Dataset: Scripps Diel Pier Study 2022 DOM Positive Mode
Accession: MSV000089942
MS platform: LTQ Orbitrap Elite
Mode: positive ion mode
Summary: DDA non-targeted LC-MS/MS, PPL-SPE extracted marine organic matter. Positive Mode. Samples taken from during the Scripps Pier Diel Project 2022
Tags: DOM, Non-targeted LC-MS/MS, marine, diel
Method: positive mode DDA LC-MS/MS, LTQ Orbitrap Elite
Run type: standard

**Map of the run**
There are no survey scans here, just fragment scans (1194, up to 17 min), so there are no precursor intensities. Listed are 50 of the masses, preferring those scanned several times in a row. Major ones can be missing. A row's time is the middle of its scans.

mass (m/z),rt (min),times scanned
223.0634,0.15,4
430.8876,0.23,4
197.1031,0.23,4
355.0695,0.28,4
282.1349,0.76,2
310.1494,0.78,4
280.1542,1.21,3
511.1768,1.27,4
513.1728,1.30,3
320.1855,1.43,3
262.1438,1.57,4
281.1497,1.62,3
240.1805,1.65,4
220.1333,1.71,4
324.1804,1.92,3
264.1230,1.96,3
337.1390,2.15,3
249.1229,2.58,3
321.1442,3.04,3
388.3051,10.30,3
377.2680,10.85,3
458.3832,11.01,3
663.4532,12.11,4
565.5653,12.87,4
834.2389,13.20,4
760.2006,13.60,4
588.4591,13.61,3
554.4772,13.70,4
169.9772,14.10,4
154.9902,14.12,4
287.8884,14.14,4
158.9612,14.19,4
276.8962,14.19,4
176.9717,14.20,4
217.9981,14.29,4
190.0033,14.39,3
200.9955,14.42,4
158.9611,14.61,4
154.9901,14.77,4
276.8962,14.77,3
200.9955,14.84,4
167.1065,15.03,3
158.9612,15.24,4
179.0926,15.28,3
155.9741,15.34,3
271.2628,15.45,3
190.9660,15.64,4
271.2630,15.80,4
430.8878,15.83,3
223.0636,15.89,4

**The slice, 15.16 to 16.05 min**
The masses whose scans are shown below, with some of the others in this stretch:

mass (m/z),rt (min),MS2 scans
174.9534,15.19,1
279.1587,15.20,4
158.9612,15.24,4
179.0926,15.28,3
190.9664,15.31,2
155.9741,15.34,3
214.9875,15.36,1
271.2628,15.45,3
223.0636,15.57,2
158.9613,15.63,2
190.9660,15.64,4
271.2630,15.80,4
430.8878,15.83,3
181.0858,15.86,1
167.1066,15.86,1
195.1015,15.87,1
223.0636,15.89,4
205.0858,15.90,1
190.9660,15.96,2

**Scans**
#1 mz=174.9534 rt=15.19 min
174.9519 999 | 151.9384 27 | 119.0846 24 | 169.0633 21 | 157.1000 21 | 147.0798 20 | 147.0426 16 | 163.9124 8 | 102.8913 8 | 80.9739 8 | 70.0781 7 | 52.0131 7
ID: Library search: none. Formula: undetermined.

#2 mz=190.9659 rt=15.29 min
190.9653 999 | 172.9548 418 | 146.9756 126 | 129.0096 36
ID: Ion C7H5Cl2O2+, likely [M+H]+ of C7H4Cl2O2; structure open.
Ranked candidates for C7H4Cl2O2 [M+H]+: 2,4-Dichlorobenzoic acid, O=C(O)c1ccc(Cl)cc1Cl, p=0.33; 2,6-dichlorobenzoic acid, O=C(O)c1c(Cl)cccc1Cl, p=0.10; 2,5-dichlorobenzoic acid, O=C(O)c1cc(Cl)ccc1Cl, p=0.09; 3,4-dichlorobenzoic acid, O=C(O)c1ccc(Cl)c(Cl)c1, p=0.05; 2,3-dichlorobenzoic acid, O=C(O)c1cccc(Cl)c1Cl, p=0.05; not listed, p=0.38
Assigned peaks: 146.9756: C6H5Cl2+; 172.9548: C7H3Cl2O+; 190.9653: precursor

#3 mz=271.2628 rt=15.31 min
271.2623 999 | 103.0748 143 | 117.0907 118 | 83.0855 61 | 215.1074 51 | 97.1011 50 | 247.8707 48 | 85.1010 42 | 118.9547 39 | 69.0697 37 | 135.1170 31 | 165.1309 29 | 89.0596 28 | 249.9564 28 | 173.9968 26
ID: Ion C17H35O2+, likely [M+H]+ of C17H34O2; structure open.
Ranked candidates for C17H34O2 [M+H]+: Ethyl pentadecanoate, CCCCCCCCCCCCCCC(=O)OCC, p=0.17; Methyl hexadecanoate, CCCCCCCCCCCCCCCC(=O)OC, p=0.10; not listed, p=0.73
Assigned peaks: 69.0697: C5H9+; 83.0855: C6H11+; 85.1010: C6H13+; 97.1011: C7H13+; 103.0748: C5H11O2+; 117.0907: C6H13O2+; 135.1170: C10H15+; 271.2623: precursor

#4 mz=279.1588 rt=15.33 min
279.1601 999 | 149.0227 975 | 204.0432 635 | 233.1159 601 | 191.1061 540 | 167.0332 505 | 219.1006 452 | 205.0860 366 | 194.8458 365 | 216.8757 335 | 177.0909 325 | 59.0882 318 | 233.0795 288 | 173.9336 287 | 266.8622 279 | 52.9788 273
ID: Composition C16H23O4+; not identified further.
Ranked candidates for C16H22O4 [M+H]+: Dibutyl terephthalate, CCCCOC(=O)c1ccc(C(=O)OCCCC)cc1, p=0.11; Octyl hydrogen phthalate, CCCCCCCCOC(=O)c1ccccc1C(=O)O, p=0.05; Dibutyl phthalate, CCCCOC(=O)c1ccccc1C(=O)OCCCC, p=0.05; not listed, p=0.79
Assigned peaks: 149.0227: C8H5O3+; 167.0332: C8H7O4+; 177.0909: C11H13O2+; 191.1061: C12H15O2+; 219.1006: C13H15O3+; 233.1159: C14H17O3+; 279.1601: precursor

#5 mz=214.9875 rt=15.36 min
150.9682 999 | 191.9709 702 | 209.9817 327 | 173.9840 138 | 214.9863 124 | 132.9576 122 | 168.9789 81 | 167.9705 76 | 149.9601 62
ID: Reads as inorganic or metal-containing ion.

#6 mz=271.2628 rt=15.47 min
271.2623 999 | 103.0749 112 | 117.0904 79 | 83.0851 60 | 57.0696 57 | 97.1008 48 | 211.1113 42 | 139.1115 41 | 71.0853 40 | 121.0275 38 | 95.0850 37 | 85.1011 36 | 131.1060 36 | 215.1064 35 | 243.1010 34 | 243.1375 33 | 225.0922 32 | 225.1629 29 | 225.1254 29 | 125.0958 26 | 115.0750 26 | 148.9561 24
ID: Ion C17H35O2+, likely [M+H]+ of C17H34O2; structure open. Likely class: Fatty Acyls.
Ranked candidates for C17H34O2 [M+H]+: Methyl hexadecanoate, CCCCCCCCCCCCCCCC(=O)OC, p=0.11; Ethyl pentadecanoate, CCCCCCCCCCCCCCC(=O)OCC, p=0.07; not listed, p=0.82
Assigned peaks: 57.0696: C4H9+; 71.0853: C5H11+; 83.0851: C6H11+; 85.1011: C6H13+; 95.0850: C7H11+; 97.1008: C7H13+; 103.0749: C5H11O2+; 115.0750: C6H11O2+; 117.0904: C6H13O2+; 125.0958: C8H13O+; 131.1060: C7H15O2+; 139.1115: C9H15O+; 271.2623: precursor

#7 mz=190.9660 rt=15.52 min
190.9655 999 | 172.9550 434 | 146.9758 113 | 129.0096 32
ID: Ion C7H5Cl2O2+, likely [M+H]+ of C7H4Cl2O2; structure open. Likely class: Benzene and substituted derivatives.
Ranked candidates for C7H4Cl2O2 [M+H]+: 2,4-Dichlorobenzoic acid, O=C(O)c1ccc(Cl)cc1Cl, p=0.33; 2,6-dichlorobenzoic acid, O=C(O)c1c(Cl)cccc1Cl, p=0.10; 2,5-dichlorobenzoic acid, O=C(O)c1cc(Cl)ccc1Cl, p=0.09; 3,4-dichlorobenzoic acid, O=C(O)c1ccc(Cl)c(Cl)c1, p=0.05; 2,3-dichlorobenzoic acid, O=C(O)c1cccc(Cl)c1Cl, p=0.05; not listed, p=0.38
Assigned peaks: 146.9758: C6H5Cl2+; 172.9550: C7H3Cl2O+; 190.9655: precursor

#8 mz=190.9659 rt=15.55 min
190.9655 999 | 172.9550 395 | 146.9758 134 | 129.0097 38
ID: Ion C7H5Cl2O2+, likely [M+H]+ of C7H4Cl2O2; structure open.
Ranked candidates for C7H4Cl2O2 [M+H]+: 2,4-Dichlorobenzoic acid, O=C(O)c1ccc(Cl)cc1Cl, p=0.33; 2,6-dichlorobenzoic acid, O=C(O)c1c(Cl)cccc1Cl, p=0.10; 2,5-dichlorobenzoic acid, O=C(O)c1cc(Cl)ccc1Cl, p=0.09; 3,4-dichlorobenzoic acid, O=C(O)c1ccc(Cl)c(Cl)c1, p=0.05; 2,3-dichlorobenzoic acid, O=C(O)c1cccc(Cl)c1Cl, p=0.05; not listed, p=0.38
Assigned peaks: 146.9758: C6H5Cl2+; 172.9550: C7H3Cl2O+; 190.9655: precursor

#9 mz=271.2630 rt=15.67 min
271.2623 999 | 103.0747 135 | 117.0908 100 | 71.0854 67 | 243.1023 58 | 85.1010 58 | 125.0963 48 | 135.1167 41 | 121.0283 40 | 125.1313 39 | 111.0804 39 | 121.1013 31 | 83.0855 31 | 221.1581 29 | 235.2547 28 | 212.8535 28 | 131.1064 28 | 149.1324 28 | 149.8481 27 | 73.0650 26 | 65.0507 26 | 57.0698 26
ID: Ion C17H35O2+, likely [M+H]+ of C17H34O2; structure open.
Ranked candidates for C17H34O2 [M+H]+: Methyl hexadecanoate, CCCCCCCCCCCCCCCC(=O)OC, p=0.16; not listed, p=0.84
Assigned peaks: 57.0698: C4H9+; 71.0854: C5H11+; 73.0650: C4H9O+; 83.0855: C6H11+; 85.1010: C6H13+; 103.0747: C5H11O2+; 111.0804: C7H11O+; 117.0908: C6H13O2+; 121.1013: C9H13+; 125.0963: C8H13O+; 125.1313: C9H17+; 131.1064: C7H15O2+; 135.1167: C10H15+; 149.1324: C11H17+; 271.2623: precursor

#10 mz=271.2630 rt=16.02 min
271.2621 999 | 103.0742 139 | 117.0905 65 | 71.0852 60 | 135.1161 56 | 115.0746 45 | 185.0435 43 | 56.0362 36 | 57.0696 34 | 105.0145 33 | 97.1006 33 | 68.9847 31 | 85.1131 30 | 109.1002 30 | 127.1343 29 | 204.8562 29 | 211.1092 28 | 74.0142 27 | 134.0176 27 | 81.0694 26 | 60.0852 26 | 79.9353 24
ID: Tentative composition C17H35O2+.
Ranked candidates for C17H34O2 [M+H]+: dodecyl pentanoate, CCCCCCCCCCCCOC(=O)CCCC, p=0.14; Methyl hexadecanoate, CCCCCCCCCCCCCCCC(=O)OC, p=0.07; not listed, p=0.79
Assigned peaks: 57.0696: C4H9+; 71.0852: C5H11+; 81.0694: C6H9+; 97.1006: C7H13+; 103.0742: C5H11O2+; 109.1002: C8H13+; 115.0746: C6H11O2+; 117.0905: C6H13O2+; 135.1161: C10H15+; 271.2621: precursor

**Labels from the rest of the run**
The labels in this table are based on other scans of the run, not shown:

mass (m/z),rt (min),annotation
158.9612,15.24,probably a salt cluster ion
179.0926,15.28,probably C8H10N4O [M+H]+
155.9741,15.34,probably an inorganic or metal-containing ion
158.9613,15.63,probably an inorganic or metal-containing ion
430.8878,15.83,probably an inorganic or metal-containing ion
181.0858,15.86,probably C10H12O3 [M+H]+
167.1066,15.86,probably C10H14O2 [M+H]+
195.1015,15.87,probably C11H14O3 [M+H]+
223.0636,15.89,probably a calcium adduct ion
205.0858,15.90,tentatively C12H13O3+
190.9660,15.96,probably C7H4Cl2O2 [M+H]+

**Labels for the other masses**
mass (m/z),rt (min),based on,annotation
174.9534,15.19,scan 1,unknown
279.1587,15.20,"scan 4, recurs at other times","C16H23O4+ (perhaps background, or a peak's tail)"
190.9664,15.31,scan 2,probably C7H4Cl2O2 [M+H]+
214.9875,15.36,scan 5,probably an inorganic or metal-containing ion
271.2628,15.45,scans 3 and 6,probably C17H34O2 [M+H]+
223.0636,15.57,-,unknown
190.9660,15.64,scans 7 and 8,probably C7H4Cl2O2 [M+H]+
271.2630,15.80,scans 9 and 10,probably C17H34O2 [M+H]+